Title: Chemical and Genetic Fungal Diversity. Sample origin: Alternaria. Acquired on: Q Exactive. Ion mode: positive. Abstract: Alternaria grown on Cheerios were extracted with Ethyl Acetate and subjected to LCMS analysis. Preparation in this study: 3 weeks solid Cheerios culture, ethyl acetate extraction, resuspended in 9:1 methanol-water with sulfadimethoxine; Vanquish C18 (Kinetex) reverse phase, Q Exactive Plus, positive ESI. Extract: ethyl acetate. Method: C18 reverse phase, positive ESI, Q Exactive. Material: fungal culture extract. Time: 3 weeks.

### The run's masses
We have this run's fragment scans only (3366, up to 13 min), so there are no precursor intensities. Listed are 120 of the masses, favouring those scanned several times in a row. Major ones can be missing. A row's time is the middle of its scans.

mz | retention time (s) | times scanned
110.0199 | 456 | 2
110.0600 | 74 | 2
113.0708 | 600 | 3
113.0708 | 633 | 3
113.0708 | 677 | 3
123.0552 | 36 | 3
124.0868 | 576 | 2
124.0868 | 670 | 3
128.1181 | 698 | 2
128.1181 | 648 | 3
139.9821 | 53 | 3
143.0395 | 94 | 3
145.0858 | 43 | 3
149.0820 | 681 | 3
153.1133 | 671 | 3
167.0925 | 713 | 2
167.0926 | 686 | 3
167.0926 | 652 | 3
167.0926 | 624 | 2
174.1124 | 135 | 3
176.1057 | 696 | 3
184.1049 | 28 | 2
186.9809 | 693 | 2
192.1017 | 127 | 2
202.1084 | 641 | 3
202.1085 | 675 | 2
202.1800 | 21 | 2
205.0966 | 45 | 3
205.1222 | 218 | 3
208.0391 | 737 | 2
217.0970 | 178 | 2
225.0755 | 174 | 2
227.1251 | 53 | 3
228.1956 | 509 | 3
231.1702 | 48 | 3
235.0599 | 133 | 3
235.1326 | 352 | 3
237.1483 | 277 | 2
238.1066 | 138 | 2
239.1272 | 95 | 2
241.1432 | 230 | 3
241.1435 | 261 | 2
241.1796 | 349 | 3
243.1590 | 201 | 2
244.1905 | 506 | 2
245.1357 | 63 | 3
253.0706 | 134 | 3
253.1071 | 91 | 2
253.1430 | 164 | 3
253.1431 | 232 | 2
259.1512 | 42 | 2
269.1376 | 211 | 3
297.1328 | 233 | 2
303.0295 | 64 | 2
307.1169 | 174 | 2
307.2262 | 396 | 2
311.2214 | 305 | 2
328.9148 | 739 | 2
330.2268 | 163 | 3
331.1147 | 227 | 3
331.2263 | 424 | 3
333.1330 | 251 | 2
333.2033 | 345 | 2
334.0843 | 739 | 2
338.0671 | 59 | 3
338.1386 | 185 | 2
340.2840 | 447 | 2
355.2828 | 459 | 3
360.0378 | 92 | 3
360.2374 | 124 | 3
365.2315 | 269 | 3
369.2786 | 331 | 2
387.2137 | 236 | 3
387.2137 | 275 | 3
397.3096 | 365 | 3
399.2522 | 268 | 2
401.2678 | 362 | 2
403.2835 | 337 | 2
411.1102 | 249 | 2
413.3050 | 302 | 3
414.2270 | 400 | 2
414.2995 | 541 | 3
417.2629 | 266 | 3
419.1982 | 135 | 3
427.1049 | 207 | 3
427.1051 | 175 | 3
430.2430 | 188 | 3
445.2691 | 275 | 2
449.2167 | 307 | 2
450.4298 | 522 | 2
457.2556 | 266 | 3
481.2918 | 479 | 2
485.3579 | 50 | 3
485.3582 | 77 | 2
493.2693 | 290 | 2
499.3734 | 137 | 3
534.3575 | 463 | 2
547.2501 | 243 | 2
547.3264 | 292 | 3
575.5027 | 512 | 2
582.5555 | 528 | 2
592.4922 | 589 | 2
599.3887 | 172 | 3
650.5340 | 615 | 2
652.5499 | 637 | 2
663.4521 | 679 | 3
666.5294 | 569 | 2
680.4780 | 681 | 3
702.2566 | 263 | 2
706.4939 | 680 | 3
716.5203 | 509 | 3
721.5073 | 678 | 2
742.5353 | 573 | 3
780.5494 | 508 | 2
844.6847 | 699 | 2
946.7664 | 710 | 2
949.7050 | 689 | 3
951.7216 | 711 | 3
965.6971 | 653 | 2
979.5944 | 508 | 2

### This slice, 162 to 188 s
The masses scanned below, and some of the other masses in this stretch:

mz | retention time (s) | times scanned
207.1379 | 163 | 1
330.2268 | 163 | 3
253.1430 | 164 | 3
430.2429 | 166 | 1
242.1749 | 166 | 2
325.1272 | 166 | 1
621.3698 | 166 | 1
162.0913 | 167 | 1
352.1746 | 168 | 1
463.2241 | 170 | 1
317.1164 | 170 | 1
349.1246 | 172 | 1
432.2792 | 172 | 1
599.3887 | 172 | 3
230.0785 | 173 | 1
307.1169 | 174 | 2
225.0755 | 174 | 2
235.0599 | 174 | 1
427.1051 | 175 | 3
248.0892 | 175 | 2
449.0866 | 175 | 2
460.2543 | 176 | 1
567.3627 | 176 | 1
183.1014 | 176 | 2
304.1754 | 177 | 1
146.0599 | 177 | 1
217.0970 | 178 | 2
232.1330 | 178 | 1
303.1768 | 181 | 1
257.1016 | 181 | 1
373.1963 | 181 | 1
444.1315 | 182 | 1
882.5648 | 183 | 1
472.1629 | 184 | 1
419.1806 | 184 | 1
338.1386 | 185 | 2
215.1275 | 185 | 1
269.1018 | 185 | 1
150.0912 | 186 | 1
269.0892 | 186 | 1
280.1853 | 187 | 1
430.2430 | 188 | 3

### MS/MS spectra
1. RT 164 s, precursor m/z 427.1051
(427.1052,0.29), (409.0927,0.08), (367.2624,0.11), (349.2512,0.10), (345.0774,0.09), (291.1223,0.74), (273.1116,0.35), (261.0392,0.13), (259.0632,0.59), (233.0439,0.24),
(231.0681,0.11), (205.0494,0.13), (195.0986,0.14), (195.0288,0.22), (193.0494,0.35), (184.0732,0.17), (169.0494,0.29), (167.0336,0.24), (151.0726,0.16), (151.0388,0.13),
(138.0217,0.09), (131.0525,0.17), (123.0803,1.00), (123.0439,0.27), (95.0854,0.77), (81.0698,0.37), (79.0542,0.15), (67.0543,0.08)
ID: The ion is C19H23O9S+. Confidence 0.99.
Peaks:
  67.0543: C5H7+
  79.0542: C6H7+
  81.0698: C6H9+
  95.0854: C7H11+
  123.0439: C7H7O2+
  123.0803: C8H11O+
  131.0525: C6H11OS+
  151.0388: C8H7O3+
  167.0336: C8H7O4+
  169.0494: C8H9O4+
  193.0494: C10H9O4+
  195.0288: C9H7O5+
  205.0494: C11H9O4+
  231.0681: C10H15O4S+
  233.0439: C12H9O5+
  259.0632: C11H15O5S+
  261.0392: C13H9O6+
  273.1116: C16H17O4+
  291.1223: C16H19O5+
  427.1052: C19H23O9S+ precursor

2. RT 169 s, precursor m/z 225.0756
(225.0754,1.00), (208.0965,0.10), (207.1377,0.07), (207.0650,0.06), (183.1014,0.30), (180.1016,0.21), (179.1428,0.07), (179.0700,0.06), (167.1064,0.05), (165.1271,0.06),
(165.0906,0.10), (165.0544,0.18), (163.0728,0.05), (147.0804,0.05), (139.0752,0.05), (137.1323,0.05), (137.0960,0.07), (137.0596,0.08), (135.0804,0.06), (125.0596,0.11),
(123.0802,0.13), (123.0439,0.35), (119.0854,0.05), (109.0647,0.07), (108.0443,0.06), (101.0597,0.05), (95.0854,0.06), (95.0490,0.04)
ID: Ion C11H13O5+, likely [M+H]+ of C11H12O5; structure open. Confidence 0.76.
Peaks:
  95.0490: C6H7O+
  95.0854: C7H11+
  101.0597: C5H9O2+
  109.0647: C7H9O+
  119.0854: C9H11+
  123.0439: C7H7O2+
  123.0802: C8H11O+
  125.0596: C7H9O2+
  135.0804: C9H11O+ (C2H2O4 lost)
  137.0596: C8H9O2+ (C3H4O3 lost)
  137.0960: C9H13O+ (C2O4 lost)
  139.0752: C8H11O2+ (C3H2O3 lost)
  147.0804: C10H11O+ (CH2O4 lost)
  165.0544: C9H9O3+ (C2H4O2 lost)
  179.0700: C10H11O3+ (CH2O2 lost)
  207.0650: C11H11O4+ (H2O lost)
  225.0754: C11H13O5+ precursor

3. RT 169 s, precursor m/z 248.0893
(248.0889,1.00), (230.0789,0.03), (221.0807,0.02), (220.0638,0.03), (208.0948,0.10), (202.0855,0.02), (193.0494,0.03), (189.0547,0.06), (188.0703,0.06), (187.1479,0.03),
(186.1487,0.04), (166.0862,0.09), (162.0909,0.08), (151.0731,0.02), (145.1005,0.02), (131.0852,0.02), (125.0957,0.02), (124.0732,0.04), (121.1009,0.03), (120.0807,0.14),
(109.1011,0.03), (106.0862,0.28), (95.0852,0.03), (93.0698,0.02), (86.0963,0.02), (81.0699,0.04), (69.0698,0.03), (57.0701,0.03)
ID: Tentative composition C11H15NNaO4+. Confidence 0.59.
Peaks:
  57.0701: C4H9+
  69.0698: C5H9+
  81.0699: C6H9+
  86.0963: C5H12N+
  93.0698: C7H9+
  95.0852: C7H11+
  106.0862: C4H12NO2+
  109.1011: C8H13+
  120.0807: C8H10N+
  124.0732: C5H11NNaO+
  125.0957: C8H13O+
  131.0852: C10H11+
  151.0731: C7H12NaO2+ (C4H3NO2 lost)
  162.0909: C10H12NO+ (CH3NaO3 lost)
  166.0862: C9H12NO2+ (C2H3NaO2 lost)
  188.0703: C11H10NO2+
  189.0547: C11H9O3+
  193.0494: C10H9O4+
  230.0789: C11H13NNaO3+ (H2O lost)
  248.0889: C11H15NNaO4+ precursor

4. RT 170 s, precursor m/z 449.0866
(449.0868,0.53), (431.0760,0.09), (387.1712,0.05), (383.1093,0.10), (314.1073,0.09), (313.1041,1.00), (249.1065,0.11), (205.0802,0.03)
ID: [M+Na]+ of C19H22O9S; best candidate, uncertain: Cyclosulfoxicurvularin, CC1CCCC2C(C(=O)c3c(O)cc(O)cc3CC(=O)O1)C(O)(C(=O)O)C[S+]2[O-]. Confidence 0.66.
Chance of each structure for C19H22O9S [M+Na]+:
  Cyclosulfoxicurvularin, CC1CCCC2C(C(=O)c3c(O)cc(O)cc3CC(=O)O1)C(O)(C(=O)O)C[S+]2[O-]: 66%
  CC1CCCC(S(=O)CC(=O)C(=O)O)CC(=O)c2c(O)cc(O)cc2CC(=O)O1 (in silico): 3%
  other: 31%
Peaks:
  313.1041: C16H18NaO5+
  383.1093: C19H20NaO7+ (H2O2S lost)
  431.0760: C19H20NaO8S+ (H2O lost)
  449.0868: C19H22NaO9S+ precursor

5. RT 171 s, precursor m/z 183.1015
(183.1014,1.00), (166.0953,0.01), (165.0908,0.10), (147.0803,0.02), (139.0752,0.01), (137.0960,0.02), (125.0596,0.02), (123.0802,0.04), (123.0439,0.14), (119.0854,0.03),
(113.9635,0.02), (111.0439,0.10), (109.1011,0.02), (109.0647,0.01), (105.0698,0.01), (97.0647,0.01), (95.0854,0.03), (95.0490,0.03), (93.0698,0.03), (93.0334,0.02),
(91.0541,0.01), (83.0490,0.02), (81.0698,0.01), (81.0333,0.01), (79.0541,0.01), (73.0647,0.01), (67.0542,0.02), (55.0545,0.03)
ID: The ion is C10H15O3+. Confidence 1.00.
Peaks:
  55.0545: C4H7+
  67.0542: C5H7+
  73.0647: C4H9O+
  79.0541: C6H7+
  81.0333: C5H5O+
  81.0698: C6H9+
  83.0490: C5H7O+
  91.0541: C7H7+ (C3H8O3 lost)
  93.0334: C6H5O+ (C4H10O2 lost)
  93.0698: C7H9+ (C3H6O3 lost)
  95.0490: C6H7O+ (C4H8O2 lost)
  95.0854: C7H11+ (C3H4O3 lost)
  97.0647: C6H9O+ (C4H6O2 lost)
  105.0698: C8H9+ (C2H6O3 lost)
  109.0647: C7H9O+ (C3H6O2 lost)
  109.1011: C8H13+ (C2H2O3 lost)
  111.0439: C6H7O2+ (C4H8O lost)
  119.0854: C9H11+ (CH2O2 + H2O lost)
  123.0439: C7H7O2+ (C3H8O lost)
  123.0802: C8H11O+ (C2H4O2 lost)
  125.0596: C7H9O2+ (C3H6O lost)
  137.0960: C9H13O+ (CH2O2 lost)
  139.0752: C8H11O2+ (C2H4O lost)
  147.0803: C10H11O+ (2 H2O lost)
  165.0908: C10H13O2+ (H2O lost)
  183.1014: C10H15O3+ precursor

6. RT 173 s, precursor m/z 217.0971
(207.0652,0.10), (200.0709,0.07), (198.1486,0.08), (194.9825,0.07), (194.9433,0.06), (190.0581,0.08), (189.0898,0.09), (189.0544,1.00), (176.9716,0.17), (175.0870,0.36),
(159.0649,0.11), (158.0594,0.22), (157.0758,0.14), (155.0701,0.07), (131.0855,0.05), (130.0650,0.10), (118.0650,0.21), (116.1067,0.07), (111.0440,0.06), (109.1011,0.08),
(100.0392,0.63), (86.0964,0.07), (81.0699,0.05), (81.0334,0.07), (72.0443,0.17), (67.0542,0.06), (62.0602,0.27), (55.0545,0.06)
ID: The ion is C12H13N2O2+. Confidence 1.00.
Peaks:
  55.0545: C4H7+
  62.0602: C2H8NO+
  67.0542: C5H7+
  72.0443: C3H6NO+
  81.0334: C5H5O+
  81.0699: C6H9+
  100.0392: C4H6NO2+
  111.0440: C6H7O2+
  118.0650: C8H8N+ (C4H5NO2 lost)
  130.0650: C9H8N+ (C3H5NO2 lost)
  131.0855: C10H11+ (C2H2N2O2 lost)
  157.0758: C10H9N2+ (C2H4O2 lost)
  158.0594: C10H8NO+ (C2H5NO lost)
  175.0870: C10H11N2O+ (C2H2O lost)
  200.0709: C12H10NO2+ (NH3 lost)

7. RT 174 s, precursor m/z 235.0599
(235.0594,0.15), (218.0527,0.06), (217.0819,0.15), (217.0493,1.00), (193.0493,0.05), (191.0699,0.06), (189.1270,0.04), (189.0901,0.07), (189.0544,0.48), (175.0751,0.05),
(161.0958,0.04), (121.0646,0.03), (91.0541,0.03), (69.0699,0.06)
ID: Ion C12H11O5+, likely [M+H]+ of C12H10O5; structure open. Confidence 0.92.
Chance of each structure for C12H10O5 [M+H]+:
  Cc1cc(=O)c2c(CC(=O)O)cc(O)cc2o1: 12%
  Anhydrobrazilic Acid, COc1ccc2c(=O)c(CC(=O)O)coc2c1: 8%
  6-acetyl-5,7-dihydroxy-2-methylchromen-4-one, CC(=O)c1c(O)cc2oc(C)cc(=O)c2c1O: 4%
  other: 76%
Peaks:
  189.0544: C11H9O3+ (CH2O2 lost)
  191.0699: C11H11O3+ (CO2 lost)
  193.0493: C10H9O4+ (C2H2O lost)
  217.0493: C12H9O4+ (H2O lost)
  235.0594: C12H11O5+ precursor

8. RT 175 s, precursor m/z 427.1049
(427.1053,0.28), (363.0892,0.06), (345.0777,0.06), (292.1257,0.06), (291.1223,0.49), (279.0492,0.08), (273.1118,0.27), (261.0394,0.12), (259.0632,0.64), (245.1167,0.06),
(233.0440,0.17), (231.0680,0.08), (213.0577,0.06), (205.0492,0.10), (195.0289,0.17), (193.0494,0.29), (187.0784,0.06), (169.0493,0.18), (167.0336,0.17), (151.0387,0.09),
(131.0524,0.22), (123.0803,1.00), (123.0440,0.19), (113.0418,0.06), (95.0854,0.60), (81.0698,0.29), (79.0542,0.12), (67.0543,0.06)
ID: Comes out with scan 4, and together they fit one molecule, C19H22O9S, as [M+Na]+ there and [M+H]+ here. So this ion is probably C19H23O9S+.
Chance of each structure for C19H22O9S [M+H]+:
  CC1CCCC(S(=O)CC(=O)C(=O)O)CC(=O)c2c(O)cc(O)cc2CC(=O)O1 (in silico): 7%
  Cyclosulfoxicurvularin, CC1CCCC2C(C(=O)c3c(O)cc(O)cc3CC(=O)O1)C(O)(C(=O)O)C[S+]2[O-]: 5%
  other: 88%
Peaks:
  67.0543: C5H7+
  79.0542: C6H7+
  81.0698: C6H9+
  95.0854: C7H11+
  113.0418: C6H9S+
  123.0440: C7H7O2+
  123.0803: C8H11O+
  131.0524: C6H11OS+
  151.0387: C8H7O3+
  167.0336: C8H7O4+
  169.0493: C8H9O4+
  187.0784: C9H15O2S+
  193.0494: C10H9O4+
  195.0289: C9H7O5+
  205.0492: C11H9O4+
  213.0577: C10H13O3S+
  231.0680: C10H15O4S+
  233.0440: C12H9O5+
  245.1167: C15H17O3+
  259.0632: C11H15O5S+
  261.0394: C13H9O6+
  273.1118: C16H17O4+
  279.0492: C13H11O7+
  291.1223: C16H19O5+
  345.0777: C18H17O5S+
  363.0892: C18H19O6S+ (CH2O2 + H2O lost)
  427.1053: C19H23O9S+ precursor

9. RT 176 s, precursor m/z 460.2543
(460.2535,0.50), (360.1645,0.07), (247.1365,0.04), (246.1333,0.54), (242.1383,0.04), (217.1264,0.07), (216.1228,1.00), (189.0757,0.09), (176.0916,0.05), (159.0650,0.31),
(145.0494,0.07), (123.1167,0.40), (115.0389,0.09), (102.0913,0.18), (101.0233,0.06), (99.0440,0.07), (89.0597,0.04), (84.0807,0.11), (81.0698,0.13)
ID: Ion C22H38NO9+, likely [M+H]+ of C22H37NO9; structure open. Confidence 0.84.
Chance of each structure for C22H37NO9 [M+H]+:
  COC(=O)CCC(=O)OC1CC(C)(C)N(CCOC(=O)CCC(=O)OCCO)C(C)(C)C1 (in silico): 20%
  other: 80%
Peaks:
  81.0698: C6H9+
  84.0807: C5H10N+
  89.0597: C4H9O2+
  99.0440: C5H7O2+
  101.0233: C4H5O3+
  102.0913: C5H12NO+
  115.0389: C5H7O3+
  123.1167: C9H15+
  145.0494: C6H9O4+
  159.0650: C7H11O4+
  176.0916: C7H14NO4+
  189.0757: C8H13O5+
  216.1228: C10H18NO4+
  246.1333: C11H20NO5+
  360.1645: C16H26NO8+
  460.2535: C22H38NO9+ precursor

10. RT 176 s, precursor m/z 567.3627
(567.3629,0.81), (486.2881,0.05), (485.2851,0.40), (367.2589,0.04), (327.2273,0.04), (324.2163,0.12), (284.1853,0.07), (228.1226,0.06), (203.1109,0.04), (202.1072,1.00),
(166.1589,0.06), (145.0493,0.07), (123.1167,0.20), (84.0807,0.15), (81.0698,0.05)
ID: Ion C30H51N2O8+, likely [M+H]+ of C30H50N2O8; structure open. Confidence 0.89.
Peaks:
  81.0698: C6H9+
  84.0807: C5H10N+
  123.1167: C9H15+
  145.0493: C6H9O4+
  166.1589: C11H20N+
  202.1072: C9H16NO4+
  228.1226: C11H18NO4+
  284.1853: C15H26NO4+
  324.2163: C18H30NO4+
  327.2273: C17H31N2O4+
  485.2851: C24H41N2O8+ (C6H10 lost)
  567.3629: C30H51N2O8+ precursor

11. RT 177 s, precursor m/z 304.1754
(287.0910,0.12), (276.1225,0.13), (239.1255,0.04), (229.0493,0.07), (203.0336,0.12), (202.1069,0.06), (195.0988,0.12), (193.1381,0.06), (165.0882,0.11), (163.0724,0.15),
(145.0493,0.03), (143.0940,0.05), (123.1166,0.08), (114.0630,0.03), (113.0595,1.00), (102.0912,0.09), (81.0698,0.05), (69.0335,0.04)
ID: [M+NH4]+ of C14H22O6; best candidate, uncertain: C=C(C)C(=O)OCCOCCOCCOC(=O)C(=C)C. Confidence 0.55.
Chance of each structure for C14H22O6 [M+NH4]+:
  C=C(C)C(=O)OCCOCCOCCOC(=O)C(=C)C: 55%
  C=C(C)C(=O)OCCOC(C)OCCOC(=O)C(=C)C: 3%
  other: 42%
Peaks:
  81.0698: C6H9+
  113.0595: C6H9O2+
  123.1166: C9H15+
  202.1069: C9H16NO4+

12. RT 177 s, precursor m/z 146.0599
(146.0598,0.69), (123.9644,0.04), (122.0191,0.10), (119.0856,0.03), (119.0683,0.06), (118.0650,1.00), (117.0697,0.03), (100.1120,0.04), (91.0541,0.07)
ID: The ion is C9H8NO+. Confidence 1.00. Likely class: Indoles and derivatives.
Peaks:
  91.0541: C7H7+ (C2HNO lost)
  118.0650: C8H8N+ (CO lost)
  146.0598: C9H8NO+ precursor

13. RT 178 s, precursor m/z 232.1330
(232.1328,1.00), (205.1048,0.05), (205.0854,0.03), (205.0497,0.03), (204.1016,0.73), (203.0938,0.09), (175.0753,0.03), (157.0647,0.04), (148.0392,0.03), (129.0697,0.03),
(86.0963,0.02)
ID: Ion C14H18NO2+, likely [M+H]+ of C14H17NO2; structure open. Confidence 0.72.
Chance of each structure for C14H17NO2 [M+H]+:
  7-Diethylamino-4-methylcoumarin, CCN(CC)c1ccc2c(C)cc(=O)oc2c1: 16%
  other: 84%
Peaks:
  129.0697: C10H9+
  157.0647: C11H9O+ (C3H9NO lost)
  175.0753: C11H11O2+ (C3H7N lost)
  203.0938: C12H13NO2+•
  204.1016: C12H14NO2+ (C2H4 lost)
  232.1328: C14H18NO2+ precursor

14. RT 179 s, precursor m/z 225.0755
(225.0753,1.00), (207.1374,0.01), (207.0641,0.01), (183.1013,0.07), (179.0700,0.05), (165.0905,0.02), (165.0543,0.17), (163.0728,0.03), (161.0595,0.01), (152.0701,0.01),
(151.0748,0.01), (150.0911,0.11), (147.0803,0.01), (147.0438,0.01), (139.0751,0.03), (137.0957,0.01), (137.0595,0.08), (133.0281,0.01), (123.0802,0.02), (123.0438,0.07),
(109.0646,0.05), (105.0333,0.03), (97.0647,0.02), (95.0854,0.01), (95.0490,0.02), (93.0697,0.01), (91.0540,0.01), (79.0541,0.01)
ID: Ion C11H13O5+, likely [M+H]+ of C11H12O5; structure open. Confidence 0.88.
Peaks:
  79.0541: C6H7+
  91.0540: C7H7+
  93.0697: C7H9+
  95.0490: C6H7O+
  95.0854: C7H11+
  97.0647: C6H9O+
  105.0333: C7H5O+
  109.0646: C7H9O+
  123.0438: C7H7O2+
  123.0802: C8H11O+
  133.0281: C8H5O2+ (C3H8O3 lost)
  137.0595: C8H9O2+ (C3H4O3 lost)
  137.0957: C9H13O+ (C2O4 lost)
  139.0751: C8H11O2+ (C3H2O3 lost)
  147.0438: C9H7O2+ (C2H6O3 lost)
  147.0803: C10H11O+ (CH2O4 lost)
  151.0748: C9H11O2+ (C2H2O3 lost)
  161.0595: C10H9O2+ (CH2O2 + H2O lost)
  165.0543: C9H9O3+ (C2H4O2 lost)
  179.0700: C10H11O3+ (CH2O2 lost)
  207.0641: C11H11O4+ (H2O lost)
  225.0753: C11H13O5+ precursor

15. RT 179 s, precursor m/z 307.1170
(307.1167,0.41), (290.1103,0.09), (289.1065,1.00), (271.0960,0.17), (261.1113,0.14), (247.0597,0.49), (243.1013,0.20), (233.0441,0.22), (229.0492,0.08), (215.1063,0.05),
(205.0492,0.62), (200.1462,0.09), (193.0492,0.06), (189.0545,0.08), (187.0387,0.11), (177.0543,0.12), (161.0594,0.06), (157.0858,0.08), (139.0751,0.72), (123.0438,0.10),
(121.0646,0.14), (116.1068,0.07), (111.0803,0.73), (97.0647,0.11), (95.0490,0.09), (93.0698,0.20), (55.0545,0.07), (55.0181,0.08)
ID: [M+H]+ of C16H18O6; a weak lead is 12-oxocurvularin, CC1CCC(=O)CCC(=O)c2c(O)cc(O)cc2CC(=O)O1 or something close to it. Confidence 0.52.
Chance of each structure for C16H18O6 [M+H]+:
  12-oxocurvularin, CC1CCC(=O)CCC(=O)c2c(O)cc(O)cc2CC(=O)O1: 37%
  other: 63%
Peaks:
  55.0181: C3H3O+
  55.0545: C4H7+
  93.0698: C7H9+
  95.0490: C6H7O+
  97.0647: C6H9O+
  111.0803: C7H11O+
  121.0646: C8H9O+
  123.0438: C7H7O2+
  139.0751: C8H11O2+
  157.0858: C8H13O3+
  161.0594: C10H9O2+
  177.0543: C10H9O3+
  187.0387: C11H7O3+
  189.0545: C11H9O3+
  193.0492: C10H9O4+
  205.0492: C11H9O4+
  215.1063: C14H15O2+ (C2H4O4 lost)
  229.0492: C13H9O4+
  233.0441: C12H9O5+ (C4H10O lost)
  243.1013: C15H15O3+ (CH2O2 + H2O lost)
  247.0597: C13H11O5+ (C3H8O lost)
  261.1113: C15H17O4+ (CH2O2 lost)
  271.0960: C16H15O4+ (2 H2O lost)
  289.1065: C16H17O5+ (H2O lost)
  307.1167: C16H19O6+ precursor

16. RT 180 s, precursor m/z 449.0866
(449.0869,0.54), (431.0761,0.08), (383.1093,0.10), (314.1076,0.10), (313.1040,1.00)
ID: [M+Na]+ of C19H22O9S; best candidate, uncertain: Cyclosulfoxicurvularin, CC1CCCC2C(C(=O)c3c(O)cc(O)cc3CC(=O)O1)C(O)(C(=O)O)C[S+]2[O-]. Confidence 0.68.
Chance of each structure for C19H22O9S [M+Na]+:
  Cyclosulfoxicurvularin, CC1CCCC2C(C(=O)c3c(O)cc(O)cc3CC(=O)O1)C(O)(C(=O)O)C[S+]2[O-]: 68%
  CC1CCCC(S(=O)CC(=O)C(=O)O)CC(=O)c2c(O)cc(O)cc2CC(=O)O1 (in silico): 3%
  other: 29%
Peaks:
  313.1040: C16H18NaO5+
  383.1093: C19H20NaO7+ (H2O2S lost)
  431.0761: C19H20NaO8S+ (H2O lost)
  449.0869: C19H22NaO9S+ precursor

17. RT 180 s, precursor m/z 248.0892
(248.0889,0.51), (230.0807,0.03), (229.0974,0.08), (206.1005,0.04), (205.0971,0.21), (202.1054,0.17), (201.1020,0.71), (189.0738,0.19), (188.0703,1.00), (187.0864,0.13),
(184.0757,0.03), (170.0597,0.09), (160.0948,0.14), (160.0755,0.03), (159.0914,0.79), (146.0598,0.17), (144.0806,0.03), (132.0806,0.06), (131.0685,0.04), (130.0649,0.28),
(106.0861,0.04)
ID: The ion is C11H15NNaO4+. This ion alone may not settle the call. Some main peaks are unassigned, so the spectrum may be mixed.

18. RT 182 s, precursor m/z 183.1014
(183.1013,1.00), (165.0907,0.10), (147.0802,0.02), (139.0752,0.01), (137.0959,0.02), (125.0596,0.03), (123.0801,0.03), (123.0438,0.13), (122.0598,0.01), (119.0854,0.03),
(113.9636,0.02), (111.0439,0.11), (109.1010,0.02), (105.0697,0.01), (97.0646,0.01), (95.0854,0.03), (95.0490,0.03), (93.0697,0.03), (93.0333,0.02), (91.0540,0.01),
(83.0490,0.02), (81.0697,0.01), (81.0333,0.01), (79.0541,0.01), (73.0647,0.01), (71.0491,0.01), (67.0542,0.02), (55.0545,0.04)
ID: The ion is C10H15O3+. Confidence 1.00.
Peaks:
  55.0545: C4H7+
  67.0542: C5H7+
  71.0491: C4H7O+
  73.0647: C4H9O+
  79.0541: C6H7+
  81.0333: C5H5O+
  81.0697: C6H9+
  83.0490: C5H7O+
  91.0540: C7H7+ (C3H8O3 lost)
  93.0333: C6H5O+ (C4H10O2 lost)
  93.0697: C7H9+ (C3H6O3 lost)
  95.0490: C6H7O+ (C4H8O2 lost)
  95.0854: C7H11+ (C3H4O3 lost)
  97.0646: C6H9O+ (C4H6O2 lost)
  105.0697: C8H9+ (C2H6O3 lost)
  109.1010: C8H13+ (C2H2O3 lost)
  111.0439: C6H7O2+ (C4H8O lost)
  119.0854: C9H11+ (CH2O2 + H2O lost)
  123.0438: C7H7O2+ (C3H8O lost)
  123.0801: C8H11O+ (C2H4O2 lost)
  125.0596: C7H9O2+ (C3H6O lost)
  137.0959: C9H13O+ (CH2O2 lost)
  139.0752: C8H11O2+ (C2H4O lost)
  147.0802: C10H11O+ (2 H2O lost)
  165.0907: C10H13O2+ (H2O lost)
  183.1013: C10H15O3+ precursor

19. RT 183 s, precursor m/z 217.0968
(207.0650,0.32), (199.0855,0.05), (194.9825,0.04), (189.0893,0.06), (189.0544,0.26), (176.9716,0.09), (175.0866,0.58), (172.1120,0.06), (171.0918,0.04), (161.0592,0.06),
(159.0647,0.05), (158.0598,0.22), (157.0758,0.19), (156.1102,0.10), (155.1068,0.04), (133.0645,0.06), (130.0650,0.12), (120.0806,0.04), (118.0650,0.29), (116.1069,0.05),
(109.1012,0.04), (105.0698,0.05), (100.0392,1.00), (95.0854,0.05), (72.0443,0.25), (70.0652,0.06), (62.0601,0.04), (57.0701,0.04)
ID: [M+H]+ of C12H12N2O2; best candidate, uncertain: N-Acetyl-beta-oxotryptamine, CC(=O)NCC(=O)c1c[nH]c2ccccc12. Confidence 0.69. Likely class: Indoles and derivatives.
Chance of each structure for C12H12N2O2 [M+H]+:
  N-Acetyl-beta-oxotryptamine, CC(=O)NCC(=O)c1c[nH]c2ccccc12: 69%
  N-[(1S)-1-(1H-indol-3-yl)-2-oxoethyl]acetamide, CC(=O)NC(C=O)c1c[nH]c2ccccc12: 4%
  other: 27%
Peaks:
  70.0652: C4H8N+
  72.0443: C3H6NO+
  100.0392: C4H6NO2+
  105.0698: C8H9+
  118.0650: C8H8N+ (C4H5NO2 lost)
  130.0650: C9H8N+ (C3H5NO2 lost)
  133.0645: C9H9O+ (C3H4N2O lost)
  157.0758: C10H9N2+ (C2H4O2 lost)
  158.0598: C10H8NO+ (C2H5NO lost)
  161.0592: C10H9O2+ (C2H4N2 lost)
  171.0918: C11H11N2+ (CH2O2 lost)
  175.0866: C10H11N2O+ (C2H2O lost)
  199.0855: C12H11N2O+ (H2O lost)

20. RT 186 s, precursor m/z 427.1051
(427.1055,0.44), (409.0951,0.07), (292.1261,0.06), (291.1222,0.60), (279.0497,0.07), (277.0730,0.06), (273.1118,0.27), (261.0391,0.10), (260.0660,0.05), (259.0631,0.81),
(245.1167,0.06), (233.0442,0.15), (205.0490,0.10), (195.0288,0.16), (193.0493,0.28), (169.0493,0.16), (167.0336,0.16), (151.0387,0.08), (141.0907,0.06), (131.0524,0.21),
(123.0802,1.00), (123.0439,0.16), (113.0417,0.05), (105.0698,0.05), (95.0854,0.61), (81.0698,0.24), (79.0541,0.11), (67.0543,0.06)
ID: This mass peaks at the same time as that of scan 4, and the two masses fit one molecule, C19H22O9S, as [M+Na]+ there and [M+H]+ here. The ion is then C19H23O9S+.
Chance of each structure for C19H22O9S [M+H]+:
  CC1CCCC(S(=O)CC(=O)C(=O)O)CC(=O)c2c(O)cc(O)cc2CC(=O)O1 (in silico): 7%
  Cyclosulfoxicurvularin, CC1CCCC2C(C(=O)c3c(O)cc(O)cc3CC(=O)O1)C(O)(C(=O)O)C[S+]2[O-]: 5%
  other: 88%
Peaks:
  67.0543: C5H7+
  79.0541: C6H7+
  81.0698: C6H9+
  95.0854: C7H11+
  105.0698: C8H9+
  113.0417: C6H9S+
  123.0439: C7H7O2+
  123.0802: C8H11O+
  131.0524: C6H11OS+
  141.0907: C8H13O2+
  151.0387: C8H7O3+
  167.0336: C8H7O4+
  169.0493: C8H9O4+
  193.0493: C10H9O4+
  195.0288: C9H7O5+
  205.0490: C11H9O4+
  233.0442: C12H9O5+
  245.1167: C15H17O3+
  259.0631: C11H15O5S+
  261.0391: C13H9O6+
  273.1118: C16H17O4+
  277.0730: C11H17O6S+
  279.0497: C13H11O7+
  291.1222: C16H19O5+
  409.0951: C19H21O8S+ (H2O lost)
  427.1055: C19H23O9S+ precursor

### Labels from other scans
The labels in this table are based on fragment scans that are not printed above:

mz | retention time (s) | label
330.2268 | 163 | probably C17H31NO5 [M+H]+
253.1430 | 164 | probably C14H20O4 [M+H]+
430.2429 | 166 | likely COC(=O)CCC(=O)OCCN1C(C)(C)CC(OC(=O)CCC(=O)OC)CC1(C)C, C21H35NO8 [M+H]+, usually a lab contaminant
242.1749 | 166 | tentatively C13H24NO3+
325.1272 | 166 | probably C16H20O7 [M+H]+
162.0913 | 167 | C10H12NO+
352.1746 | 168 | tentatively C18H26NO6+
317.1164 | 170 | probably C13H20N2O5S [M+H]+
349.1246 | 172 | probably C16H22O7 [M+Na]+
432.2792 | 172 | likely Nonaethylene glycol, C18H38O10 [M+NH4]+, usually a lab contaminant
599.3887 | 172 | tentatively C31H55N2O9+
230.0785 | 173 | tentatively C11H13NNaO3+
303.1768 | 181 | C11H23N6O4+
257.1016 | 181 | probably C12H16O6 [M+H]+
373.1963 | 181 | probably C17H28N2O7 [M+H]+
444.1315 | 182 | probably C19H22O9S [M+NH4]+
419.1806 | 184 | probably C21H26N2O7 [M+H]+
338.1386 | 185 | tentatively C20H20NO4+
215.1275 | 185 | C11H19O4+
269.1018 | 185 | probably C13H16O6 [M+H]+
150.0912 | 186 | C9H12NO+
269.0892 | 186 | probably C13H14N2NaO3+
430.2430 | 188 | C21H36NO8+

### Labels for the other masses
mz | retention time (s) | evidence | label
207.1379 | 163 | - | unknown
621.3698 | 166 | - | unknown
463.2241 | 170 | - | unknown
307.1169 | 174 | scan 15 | tentatively 12-oxocurvularin or an isomer, C16H18O6 [M+H]+
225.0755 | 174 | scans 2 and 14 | probably C11H12O5 [M+H]+
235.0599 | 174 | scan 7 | probably C12H10O5 [M+H]+
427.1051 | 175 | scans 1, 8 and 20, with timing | probably [M+H]+ of the molecule that gives 449.0866 (tentatively Cyclosulfoxicurvularin)
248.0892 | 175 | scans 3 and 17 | tentatively C11H15NNaO4+
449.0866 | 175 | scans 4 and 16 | tentatively Cyclosulfoxicurvularin, C19H22O9S [M+Na]+
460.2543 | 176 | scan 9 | probably C22H37NO9 [M+H]+
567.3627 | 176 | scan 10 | probably C30H50N2O8 [M+H]+
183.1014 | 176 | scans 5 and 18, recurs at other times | C10H15O3+ (perhaps background, or a peak's tail)
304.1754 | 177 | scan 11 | tentatively C=C(C)C(=O)OCCOCCOCCOC(=O)C(=C)C, C14H22O6 [M+NH4]+, usually a lab contaminant
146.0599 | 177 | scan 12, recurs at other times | C9H8NO+ (perhaps background, or a peak's tail)
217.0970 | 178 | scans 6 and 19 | tentatively N-Acetyl-beta-oxotryptamine, C12H12N2O2 [M+H]+
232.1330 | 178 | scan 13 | probably C14H17NO2 [M+H]+
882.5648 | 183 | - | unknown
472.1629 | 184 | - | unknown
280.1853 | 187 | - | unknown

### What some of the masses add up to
- At 175 s, 2 masses probably come from one molecule, tentatively Cyclosulfoxicurvularin (C19H22O9S): 449.0866 [M+Na]+ and 427.1051 [M+H]+.